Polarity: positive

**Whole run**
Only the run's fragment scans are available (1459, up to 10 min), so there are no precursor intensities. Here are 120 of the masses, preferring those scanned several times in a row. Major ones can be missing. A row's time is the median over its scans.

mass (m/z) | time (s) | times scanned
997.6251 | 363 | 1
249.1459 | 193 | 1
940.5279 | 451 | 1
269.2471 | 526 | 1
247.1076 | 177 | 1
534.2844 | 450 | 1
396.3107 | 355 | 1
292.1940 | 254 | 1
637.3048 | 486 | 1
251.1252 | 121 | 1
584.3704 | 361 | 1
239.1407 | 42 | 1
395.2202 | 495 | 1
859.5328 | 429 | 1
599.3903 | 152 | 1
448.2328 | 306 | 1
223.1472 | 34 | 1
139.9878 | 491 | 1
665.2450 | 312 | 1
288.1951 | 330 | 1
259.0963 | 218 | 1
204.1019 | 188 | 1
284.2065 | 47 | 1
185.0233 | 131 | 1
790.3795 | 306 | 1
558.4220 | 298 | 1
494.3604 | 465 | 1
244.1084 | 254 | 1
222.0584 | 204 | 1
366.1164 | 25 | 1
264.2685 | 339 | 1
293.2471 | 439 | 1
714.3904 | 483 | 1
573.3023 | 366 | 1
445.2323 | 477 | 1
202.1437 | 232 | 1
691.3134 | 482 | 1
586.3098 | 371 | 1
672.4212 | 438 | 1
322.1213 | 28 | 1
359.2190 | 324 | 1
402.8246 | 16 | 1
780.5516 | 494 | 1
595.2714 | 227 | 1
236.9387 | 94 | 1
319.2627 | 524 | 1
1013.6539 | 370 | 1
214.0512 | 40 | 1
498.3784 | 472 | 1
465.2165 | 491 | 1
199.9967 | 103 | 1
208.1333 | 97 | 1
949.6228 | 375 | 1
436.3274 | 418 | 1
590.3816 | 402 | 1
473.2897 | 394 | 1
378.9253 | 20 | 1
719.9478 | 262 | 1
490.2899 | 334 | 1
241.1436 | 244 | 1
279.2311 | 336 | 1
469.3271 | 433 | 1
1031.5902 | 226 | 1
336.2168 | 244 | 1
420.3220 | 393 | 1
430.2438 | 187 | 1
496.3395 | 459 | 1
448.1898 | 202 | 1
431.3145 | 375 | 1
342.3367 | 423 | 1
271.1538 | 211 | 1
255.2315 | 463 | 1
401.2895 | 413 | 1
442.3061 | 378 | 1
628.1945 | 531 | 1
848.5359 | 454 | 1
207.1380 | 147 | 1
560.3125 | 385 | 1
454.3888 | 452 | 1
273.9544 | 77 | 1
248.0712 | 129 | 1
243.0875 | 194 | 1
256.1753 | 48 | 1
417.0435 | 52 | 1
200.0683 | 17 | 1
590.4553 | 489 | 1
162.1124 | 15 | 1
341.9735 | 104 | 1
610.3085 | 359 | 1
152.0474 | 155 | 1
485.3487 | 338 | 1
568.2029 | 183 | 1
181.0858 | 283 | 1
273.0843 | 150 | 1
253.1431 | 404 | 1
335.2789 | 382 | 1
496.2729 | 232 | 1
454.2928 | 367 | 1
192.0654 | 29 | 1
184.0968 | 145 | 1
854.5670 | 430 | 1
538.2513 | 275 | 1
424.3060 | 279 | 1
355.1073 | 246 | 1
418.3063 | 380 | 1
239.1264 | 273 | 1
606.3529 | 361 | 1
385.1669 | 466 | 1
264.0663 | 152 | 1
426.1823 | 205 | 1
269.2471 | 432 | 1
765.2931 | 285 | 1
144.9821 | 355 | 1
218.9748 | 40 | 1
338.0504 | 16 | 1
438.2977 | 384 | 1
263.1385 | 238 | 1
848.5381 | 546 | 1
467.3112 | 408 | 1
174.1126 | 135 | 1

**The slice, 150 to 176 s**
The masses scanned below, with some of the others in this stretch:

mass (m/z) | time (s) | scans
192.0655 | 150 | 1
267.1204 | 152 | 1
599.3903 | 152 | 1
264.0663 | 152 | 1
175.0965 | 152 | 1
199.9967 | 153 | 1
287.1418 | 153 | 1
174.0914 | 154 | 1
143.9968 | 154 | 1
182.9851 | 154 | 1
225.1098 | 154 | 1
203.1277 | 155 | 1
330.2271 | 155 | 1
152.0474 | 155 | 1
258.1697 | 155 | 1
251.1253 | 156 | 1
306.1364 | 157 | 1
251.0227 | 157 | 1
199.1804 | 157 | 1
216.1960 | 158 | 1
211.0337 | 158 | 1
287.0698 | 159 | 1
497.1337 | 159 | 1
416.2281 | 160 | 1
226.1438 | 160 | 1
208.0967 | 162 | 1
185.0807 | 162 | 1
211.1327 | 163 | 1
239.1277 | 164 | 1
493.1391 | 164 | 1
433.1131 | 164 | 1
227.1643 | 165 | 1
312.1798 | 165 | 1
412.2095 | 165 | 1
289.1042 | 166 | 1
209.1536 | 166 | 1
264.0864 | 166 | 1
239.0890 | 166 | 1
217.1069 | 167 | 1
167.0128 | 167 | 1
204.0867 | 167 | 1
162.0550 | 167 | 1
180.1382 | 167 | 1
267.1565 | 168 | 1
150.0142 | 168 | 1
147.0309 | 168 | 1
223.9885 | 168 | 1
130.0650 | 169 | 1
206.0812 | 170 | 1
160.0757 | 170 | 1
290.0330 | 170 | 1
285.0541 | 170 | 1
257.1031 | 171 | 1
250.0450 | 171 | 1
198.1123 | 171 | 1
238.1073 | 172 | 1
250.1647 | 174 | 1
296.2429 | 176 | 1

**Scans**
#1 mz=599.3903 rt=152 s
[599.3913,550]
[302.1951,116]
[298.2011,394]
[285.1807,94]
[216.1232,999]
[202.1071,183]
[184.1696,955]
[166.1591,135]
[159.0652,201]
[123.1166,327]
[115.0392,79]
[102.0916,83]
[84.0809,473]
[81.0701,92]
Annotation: Best ion formula, uncertain: C31H55N2O9+.
Assigned peaks: 599.3913 C31H55N2O9+ precursor | 302.1951 C15H28NO5+ | 298.2011 C16H28NO4+ | 285.1807 C14H25N2O4+ | 216.1232 C10H18NO4+ | 202.1071 C9H16NO4+ | 184.1696 C11H22NO+ | 166.1591 C11H20N+ | 159.0652 C7H11O4+ | 123.1166 C9H15+ | 115.0392 C5H7O3+ | 102.0916 C5H12NO+ | 84.0809 C5H10N+ | 81.0701 C6H9+

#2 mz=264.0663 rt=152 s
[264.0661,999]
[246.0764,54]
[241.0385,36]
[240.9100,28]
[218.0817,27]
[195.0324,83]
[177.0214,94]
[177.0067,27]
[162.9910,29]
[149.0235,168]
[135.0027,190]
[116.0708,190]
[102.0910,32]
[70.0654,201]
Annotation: Small ions: 116.0708 C5H10NO2+, 102.0910 C5H12NO+, 70.0654 C4H8N+. Possible markers: 70.0654 (proline immonium). Formula: undetermined. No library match.

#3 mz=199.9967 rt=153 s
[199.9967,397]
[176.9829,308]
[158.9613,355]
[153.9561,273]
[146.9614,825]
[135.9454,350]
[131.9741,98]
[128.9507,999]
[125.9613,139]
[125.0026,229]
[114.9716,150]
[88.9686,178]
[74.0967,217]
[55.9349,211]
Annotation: Reads as inorganic or metal-containing ion.

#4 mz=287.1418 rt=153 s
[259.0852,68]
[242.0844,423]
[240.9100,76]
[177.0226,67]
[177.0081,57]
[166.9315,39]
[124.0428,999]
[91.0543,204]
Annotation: Neutral losses: C2H7N to 242.0844. Small ions: 91.0543 C7H7+. Possible markers: 91.0543 (benzyl or tropylium). Formula candidates: C13H23N2O3S+, score 0.42. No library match.

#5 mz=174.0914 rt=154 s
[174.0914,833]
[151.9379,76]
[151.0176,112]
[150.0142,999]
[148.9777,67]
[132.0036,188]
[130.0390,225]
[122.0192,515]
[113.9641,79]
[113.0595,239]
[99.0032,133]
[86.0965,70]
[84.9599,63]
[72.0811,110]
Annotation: Formula: undetermined. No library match.

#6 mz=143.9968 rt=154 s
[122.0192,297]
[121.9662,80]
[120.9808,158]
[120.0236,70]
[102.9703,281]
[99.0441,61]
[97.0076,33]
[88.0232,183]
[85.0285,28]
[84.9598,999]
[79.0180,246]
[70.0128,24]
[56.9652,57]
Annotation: Reads as inorganic or metal-containing ion. This scan alone may not settle the call.

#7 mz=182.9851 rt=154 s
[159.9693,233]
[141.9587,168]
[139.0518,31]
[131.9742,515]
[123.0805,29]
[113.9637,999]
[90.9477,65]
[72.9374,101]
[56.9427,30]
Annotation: Reads as inorganic or metal-containing ion.

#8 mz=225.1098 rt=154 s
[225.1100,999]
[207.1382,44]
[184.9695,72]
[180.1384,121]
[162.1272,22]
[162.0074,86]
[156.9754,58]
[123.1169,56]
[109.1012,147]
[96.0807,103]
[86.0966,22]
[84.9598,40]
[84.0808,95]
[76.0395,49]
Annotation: Small ions: 123.1169 C9H15+, 109.1012 C8H13+, 96.0807 C6H10N+, 86.0966 C5H12N+, 84.0808 C5H10N+, 76.0395 C2H6NO2+. Possible markers: 86.0966 (leucine or isoleucine immonium), 84.0808 (lysine or pipecolate immonium). Formula: undetermined. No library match.

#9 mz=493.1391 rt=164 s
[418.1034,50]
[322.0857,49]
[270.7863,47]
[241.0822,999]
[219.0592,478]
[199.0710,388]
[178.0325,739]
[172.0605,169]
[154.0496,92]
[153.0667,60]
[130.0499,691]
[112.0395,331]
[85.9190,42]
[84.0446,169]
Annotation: C21H25N4O8S+; most likely C21H24N4O8S as [M+H]+. No structure assigned. Class: Carboxylic acids and derivatives.
Assigned peaks: 322.0857 C14H16N3O4S+ | 241.0822 C10H13N2O5+ | 219.0592 C11H11N2OS+ | 199.0710 C8H11N2O4+ | 178.0325 C9H8NOS+ | 172.0605 C7H10NO4+ | 154.0496 C7H8NO3+ | 153.0667 C7H9N2O2+ | 130.0499 C5H8NO3+ | 112.0395 C5H6NO2+ | 84.0446 C4H6NO+
Possible structures for C21H24N4O8S [M+H]+ (probability): CC(=O)NC(CCC(=O)NC(CSc1cc(O)cc2cccnc12)C(=O)NCC(=O)O)C(=O)O (in silico) (0.20) | something else (0.80)

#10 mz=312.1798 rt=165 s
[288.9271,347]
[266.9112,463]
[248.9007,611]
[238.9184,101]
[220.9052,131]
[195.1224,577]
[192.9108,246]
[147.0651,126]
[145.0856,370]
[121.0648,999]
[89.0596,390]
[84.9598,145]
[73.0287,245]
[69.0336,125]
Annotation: Small ions: 147.0651 C6H11O4+, 145.0856 C7H13O3+, 121.0648 C8H9O+, 89.0596 C4H9O2+, 73.0287 C3H5O2+, 69.0336 C4H5O+. Possible markers: 89.0596 (polyethylene glycol unit). Formula: undetermined. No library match.

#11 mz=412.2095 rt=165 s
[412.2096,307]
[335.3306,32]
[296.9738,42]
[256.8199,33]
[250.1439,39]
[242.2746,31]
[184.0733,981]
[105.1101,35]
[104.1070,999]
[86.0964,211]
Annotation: A weak lead: LPC 9:1;O, C17H34NO8P, [M+H]+.
Assigned peaks: 412.2096 C17H35NO8P+ precursor | 184.0733 C5H15NO4P+ | 104.1070 C5H14NO+ | 86.0964 C5H12N+

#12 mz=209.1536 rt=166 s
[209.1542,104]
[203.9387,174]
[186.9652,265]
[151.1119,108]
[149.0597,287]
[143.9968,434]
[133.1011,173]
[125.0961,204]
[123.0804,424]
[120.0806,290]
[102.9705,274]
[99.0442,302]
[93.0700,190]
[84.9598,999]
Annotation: Small ions: 151.1119 C10H15O+, 133.1011 C10H13+, 125.0961 C8H13O+, 123.0804 C8H11O+, 99.0442 C5H7O2+, 93.0700 C7H9+. Formula: undetermined. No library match.

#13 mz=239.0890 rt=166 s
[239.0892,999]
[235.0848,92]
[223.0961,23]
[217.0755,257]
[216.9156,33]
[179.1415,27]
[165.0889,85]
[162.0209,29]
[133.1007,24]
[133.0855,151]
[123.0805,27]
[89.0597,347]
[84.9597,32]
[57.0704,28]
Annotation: C10H16NaO5+; most likely C10H16O5 as [M+Na]+. No structure assigned. This scan alone may not settle the call.
Assigned peaks: 239.0892 C10H16NaO5+ precursor | 165.0889 C8H14NaO2+ (loss of C2H2O3) | 133.0855 C6H13O3+ | 123.0805 C8H11O+ | 89.0597 C4H9O2+ | 57.0704 C4H9+

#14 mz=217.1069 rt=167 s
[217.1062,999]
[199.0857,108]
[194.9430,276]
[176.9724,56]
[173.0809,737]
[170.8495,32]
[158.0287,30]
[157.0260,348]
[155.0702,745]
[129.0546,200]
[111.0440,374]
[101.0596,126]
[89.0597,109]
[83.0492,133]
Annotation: Elutes with scan 13, and together they fit one molecule, C10H16O5, as [M+Na]+ there and [M+H]+ here. Tentatively Lactone G (AA-DEG), O=C1CCCCC(=O)OCCOCCO1 (C10H16O5, [M+H]+).
Assigned peaks: 217.1062 C10H17O5+ precursor | 173.0809 C8H13O4+ (loss of C2H4O) | 155.0702 C8H11O3+ (loss of C2H6O2) | 129.0546 C6H9O3+ (loss of C4H8O2) | 111.0440 C6H7O2+ | 101.0596 C5H9O2+ | 89.0597 C4H9O2+ | 83.0492 C5H7O+
Possible structures for C10H16O5 [M+H]+ (probability): Lactone G (AA-DEG), O=C1CCCCC(=O)OCCOCCO1 (0.60) | something else (0.40)

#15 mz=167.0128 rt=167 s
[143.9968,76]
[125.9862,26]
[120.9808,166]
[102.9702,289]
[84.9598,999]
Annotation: Reads as inorganic or metal-containing ion.

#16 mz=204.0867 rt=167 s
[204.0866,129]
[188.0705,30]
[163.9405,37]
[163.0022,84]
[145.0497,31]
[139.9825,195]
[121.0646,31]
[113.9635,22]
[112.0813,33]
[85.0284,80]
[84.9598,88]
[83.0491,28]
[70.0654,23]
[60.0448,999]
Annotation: Best ion formula, uncertain: C8H14NO5+. This scan alone may not settle the call.
Assigned peaks: 204.0866 C8H14NO5+ precursor | 85.0284 C4H5O2+ | 60.0448 C2H6NO+

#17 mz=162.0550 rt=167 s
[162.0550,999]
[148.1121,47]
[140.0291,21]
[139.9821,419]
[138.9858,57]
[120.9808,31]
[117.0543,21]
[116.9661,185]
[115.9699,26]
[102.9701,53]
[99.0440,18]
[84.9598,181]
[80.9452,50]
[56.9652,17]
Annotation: Reads as magnesium adduct ion (MgC3H12N3OS+).

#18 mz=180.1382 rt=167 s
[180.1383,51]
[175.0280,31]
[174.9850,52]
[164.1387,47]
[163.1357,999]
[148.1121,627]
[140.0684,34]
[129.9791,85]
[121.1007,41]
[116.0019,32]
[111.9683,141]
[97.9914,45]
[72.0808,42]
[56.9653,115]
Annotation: Best ion formula, uncertain: C11H18NO+.
Assigned peaks: 180.1383 C11H18NO+ precursor | 163.1357 C11H17N+• | 148.1121 C10H14N+ (loss of CH4O) | 121.1007 C9H13+ (loss of C2H5NO) | 72.0808 C4H10N+

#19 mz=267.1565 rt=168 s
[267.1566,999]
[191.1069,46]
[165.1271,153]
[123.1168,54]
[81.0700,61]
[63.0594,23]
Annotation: C13H24NaO4+; most likely C13H24O4 as [M+Na]+. No structure assigned. This ion alone may not settle the call.
Assigned peaks: 267.1566 C13H24NaO4+ precursor | 165.1271 C11H17O+ | 123.1168 C9H15+ | 81.0700 C6H9+

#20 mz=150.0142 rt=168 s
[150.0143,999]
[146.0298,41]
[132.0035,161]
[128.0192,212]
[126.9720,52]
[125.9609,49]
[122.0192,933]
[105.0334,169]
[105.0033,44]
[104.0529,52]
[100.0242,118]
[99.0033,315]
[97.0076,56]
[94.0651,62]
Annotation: Neutral losses: H2O to 132.0035, CO to 122.0192. Formula: undetermined. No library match.

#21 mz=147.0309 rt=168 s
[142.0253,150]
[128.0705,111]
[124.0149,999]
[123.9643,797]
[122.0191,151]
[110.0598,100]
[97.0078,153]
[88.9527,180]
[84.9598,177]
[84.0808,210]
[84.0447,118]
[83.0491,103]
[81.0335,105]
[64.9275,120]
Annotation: Small ions: 84.0447 C4H6NO+, 83.0491 C5H7O+, 81.0335 C5H5O+. Formula: undetermined. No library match.

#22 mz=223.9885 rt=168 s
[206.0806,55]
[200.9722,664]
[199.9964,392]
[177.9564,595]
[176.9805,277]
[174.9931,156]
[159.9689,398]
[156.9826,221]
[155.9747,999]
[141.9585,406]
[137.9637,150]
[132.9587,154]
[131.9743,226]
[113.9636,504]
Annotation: Reads as inorganic or metal-containing ion.

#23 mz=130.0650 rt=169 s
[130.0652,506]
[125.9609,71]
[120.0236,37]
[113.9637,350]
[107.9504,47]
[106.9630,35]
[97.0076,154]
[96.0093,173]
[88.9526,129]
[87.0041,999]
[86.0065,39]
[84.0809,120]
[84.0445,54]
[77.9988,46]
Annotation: The ion is C9H8N+. This ion alone may not settle the call. Some main peaks are unassigned, so the spectrum may be mixed.

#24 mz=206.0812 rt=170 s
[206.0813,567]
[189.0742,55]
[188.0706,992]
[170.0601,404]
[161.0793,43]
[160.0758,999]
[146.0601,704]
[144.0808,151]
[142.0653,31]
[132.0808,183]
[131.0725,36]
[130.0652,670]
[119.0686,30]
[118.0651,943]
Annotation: C11H11NO3, seen as [M+H]+. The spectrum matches Indolelactic acid, O=C(O)C(O)Cc1c[nH]c2ccccc12 (MSI level 2). Isomers are not excluded.
Assigned peaks: 206.0813 C11H12NO3+ precursor | 188.0706 C11H10NO2+ (loss of H2O) | 170.0601 C11H8NO+ (loss of 2 H2O) | 160.0758 C10H10NO+ (loss of CH2O2) | 146.0601 C9H8NO+ (loss of C2H4O2) | 144.0808 C10H10N+ (loss of CH2O3) | 142.0653 C10H8N+ (loss of CH2O2 + H2O) | 132.0808 C9H10N+ (*Cc1c[nH]c2ccccc12) | 130.0652 C9H8N+ indolylmethyl (quinolinium) | 118.0651 C8H8N+ (*c1c[nH]c2ccccc12)

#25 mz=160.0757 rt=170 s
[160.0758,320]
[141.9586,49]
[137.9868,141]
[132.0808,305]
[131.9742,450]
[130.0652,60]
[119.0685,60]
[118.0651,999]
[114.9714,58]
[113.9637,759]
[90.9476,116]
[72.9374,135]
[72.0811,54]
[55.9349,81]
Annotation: The ion is C10H10NO+. Possibly formed in the source.

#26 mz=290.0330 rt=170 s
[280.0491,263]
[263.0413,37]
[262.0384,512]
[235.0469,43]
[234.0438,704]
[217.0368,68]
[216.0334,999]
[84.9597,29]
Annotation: Reads as calcium adduct ion (CaC12H12NO5+).

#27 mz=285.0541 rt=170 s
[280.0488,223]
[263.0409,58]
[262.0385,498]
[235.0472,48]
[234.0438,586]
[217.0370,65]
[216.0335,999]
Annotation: Reads as calcium adduct ion (CaC13H13N2O3+).

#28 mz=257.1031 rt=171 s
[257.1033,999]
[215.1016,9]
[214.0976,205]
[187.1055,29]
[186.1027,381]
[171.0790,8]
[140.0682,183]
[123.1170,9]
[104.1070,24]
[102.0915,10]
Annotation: Likely Lumiflavin, Cc1cc2nc3c(O)nc(=O)nc-3n(C)c2cc1C (C13H12N4O2, [M+H]+).
Assigned peaks: 257.1033 C13H13N4O2+ precursor | 214.0976 C12H12N3O+ (loss of HNCO) | 186.1027 C11H12N3+ (loss of C2HNO2)
Possible structures for C13H12N4O2 [M+H]+ (probability): Lumiflavin, Cc1cc2nc3c(O)nc(=O)nc-3n(C)c2cc1C (0.81) | something else (0.19)

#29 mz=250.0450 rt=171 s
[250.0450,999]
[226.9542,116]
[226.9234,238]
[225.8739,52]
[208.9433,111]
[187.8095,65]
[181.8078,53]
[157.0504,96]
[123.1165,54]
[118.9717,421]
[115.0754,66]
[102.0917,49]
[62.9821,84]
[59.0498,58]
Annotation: Appears at about the same time as scan 24, and the two masses fit one molecule, C11H11NO3, as [M+H]+ there and [M+2Na-H]+ here. Without that clue: Reads as inorganic or metal-containing ion.

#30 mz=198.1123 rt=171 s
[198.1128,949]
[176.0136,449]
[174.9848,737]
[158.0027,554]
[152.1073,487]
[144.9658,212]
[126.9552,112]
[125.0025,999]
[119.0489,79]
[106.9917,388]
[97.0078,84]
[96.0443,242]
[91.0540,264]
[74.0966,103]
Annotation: Best ion formula, uncertain: C10H16NO3+. Some main peaks are unassigned, so the spectrum may be mixed.

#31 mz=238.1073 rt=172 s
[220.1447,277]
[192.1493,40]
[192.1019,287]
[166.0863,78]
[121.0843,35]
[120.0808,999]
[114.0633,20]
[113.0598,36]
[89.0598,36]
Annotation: Tentatively N-lactoyl-phenylalanine, CC(O)C(=O)NC(Cc1ccccc1)C(=O)O (C12H15NO4, [M+H]+). Class: Carboxylic acids and derivatives.
Assigned peaks: 192.1019 C11H14NO2+ (loss of CH2O2) | 166.0863 C9H12NO2+ (loss of C3H4O2) | 120.0808 C8H10N+
Possible structures for C12H15NO4 [M+H]+ (probability): N-lactoyl-phenylalanine, CC(O)C(=O)NC(Cc1ccccc1)C(=O)O (0.57) | 3-hydroxypropionyl phenylalanine, O=C(CCO)NC(Cc1ccccc1)C(=O)O (0.07) | something else (0.36)

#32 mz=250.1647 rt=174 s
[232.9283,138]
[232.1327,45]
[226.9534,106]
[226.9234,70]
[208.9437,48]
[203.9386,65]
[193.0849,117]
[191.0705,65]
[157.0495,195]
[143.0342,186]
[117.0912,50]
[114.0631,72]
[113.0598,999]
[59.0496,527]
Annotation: C11H24NO5+; most likely C11H20O5 as [M+NH4]+. No structure assigned.
Assigned peaks: 117.0912 C6H13O2+ | 113.0598 C6H9O2+ | 59.0496 C3H7O+

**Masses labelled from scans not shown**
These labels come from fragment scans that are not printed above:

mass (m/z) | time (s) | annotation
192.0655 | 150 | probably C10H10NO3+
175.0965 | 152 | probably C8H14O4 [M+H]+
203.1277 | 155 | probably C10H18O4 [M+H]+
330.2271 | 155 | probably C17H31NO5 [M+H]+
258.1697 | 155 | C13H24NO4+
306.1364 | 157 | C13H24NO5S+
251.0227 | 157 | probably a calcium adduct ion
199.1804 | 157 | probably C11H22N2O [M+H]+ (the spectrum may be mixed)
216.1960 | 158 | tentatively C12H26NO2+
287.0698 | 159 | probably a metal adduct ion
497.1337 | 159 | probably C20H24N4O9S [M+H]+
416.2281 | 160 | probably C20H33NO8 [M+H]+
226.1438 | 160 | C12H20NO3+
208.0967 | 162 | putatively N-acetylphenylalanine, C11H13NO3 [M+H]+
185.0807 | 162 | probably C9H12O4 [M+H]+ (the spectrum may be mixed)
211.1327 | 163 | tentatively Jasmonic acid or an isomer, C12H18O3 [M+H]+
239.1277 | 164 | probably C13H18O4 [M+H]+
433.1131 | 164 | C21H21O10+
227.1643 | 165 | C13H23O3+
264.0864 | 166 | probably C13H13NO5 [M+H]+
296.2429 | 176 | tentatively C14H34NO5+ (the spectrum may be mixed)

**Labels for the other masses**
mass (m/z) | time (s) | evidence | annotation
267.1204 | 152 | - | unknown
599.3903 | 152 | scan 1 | tentatively C31H55N2O9+
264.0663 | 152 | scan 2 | unknown
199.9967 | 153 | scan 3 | probably an inorganic or metal-containing ion
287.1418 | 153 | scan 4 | unknown
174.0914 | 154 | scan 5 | unknown
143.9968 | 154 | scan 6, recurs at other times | probably an inorganic or metal-containing ion (perhaps background, or a peak's tail)
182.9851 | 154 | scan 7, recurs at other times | probably an inorganic or metal-containing ion (perhaps background, or a peak's tail)
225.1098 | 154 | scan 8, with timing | probably [M+Na]+ of the molecule that gives 203.1277 (C10H18O4)
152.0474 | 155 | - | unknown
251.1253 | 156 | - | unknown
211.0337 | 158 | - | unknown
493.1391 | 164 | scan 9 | probably C21H24N4O8S [M+H]+
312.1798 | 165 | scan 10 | unknown
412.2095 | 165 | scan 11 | tentatively LPC 9:1;O, C17H34NO8P [M+H]+
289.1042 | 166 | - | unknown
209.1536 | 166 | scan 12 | unknown
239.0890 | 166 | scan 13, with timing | probably [M+Na]+ of the molecule that gives 217.1069 (tentatively Lactone G (AA-DEG)), usually a lab contaminant
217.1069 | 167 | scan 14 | tentatively Lactone G (AA-DEG), C10H16O5 [M+H]+, usually a lab contaminant
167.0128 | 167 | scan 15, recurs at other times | probably an inorganic or metal-containing ion (perhaps background, or a peak's tail)
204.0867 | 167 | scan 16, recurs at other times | tentatively C8H14NO5+ (perhaps background, or a peak's tail)
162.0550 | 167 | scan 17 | probably a magnesium adduct ion
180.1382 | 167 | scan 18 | tentatively C11H18NO+
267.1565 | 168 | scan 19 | probably C13H24O4 [M+Na]+
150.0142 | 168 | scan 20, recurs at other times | unknown (perhaps background, or a peak's tail)
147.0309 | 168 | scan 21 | unknown
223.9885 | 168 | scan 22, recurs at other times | probably an inorganic or metal-containing ion (perhaps background, or a peak's tail)
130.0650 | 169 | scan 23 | probably C9H8N+ (the spectrum may be mixed)
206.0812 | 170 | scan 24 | putatively Indolelactic acid, C11H11NO3 [M+H]+
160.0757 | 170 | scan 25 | probably C10H10NO+
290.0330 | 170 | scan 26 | probably a calcium adduct ion
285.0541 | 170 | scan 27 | probably a calcium adduct ion
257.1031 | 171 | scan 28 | likely Lumiflavin, C13H12N4O2 [M+H]+
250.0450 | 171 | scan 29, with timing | probably [M+2Na-H]+ of the molecule that gives 206.0812 (putatively Indolelactic acid)
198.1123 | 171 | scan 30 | tentatively C10H16NO3+ (the spectrum may be mixed)
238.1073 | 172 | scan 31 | tentatively N-lactoyl-phenylalanine, C12H15NO4 [M+H]+
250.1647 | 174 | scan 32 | probably C11H20O5 [M+NH4]+

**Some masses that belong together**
- At 155 s, 2 masses probably come from one molecule, C10H18O4: 203.1277 [M+H]+ and 225.1098 [M+Na]+.
- At 167 s, 2 masses probably come from one molecule, tentatively Lactone G (AA-DEG) (C10H16O5), usually a lab contaminant: 217.1069 [M+H]+ and 239.0890 [M+Na]+.
- At 170 s, 2 masses probably come from one molecule, putatively Indolelactic acid (C11H11NO3): 206.0812 [M+H]+ and 250.0450 [M+2Na-H]+.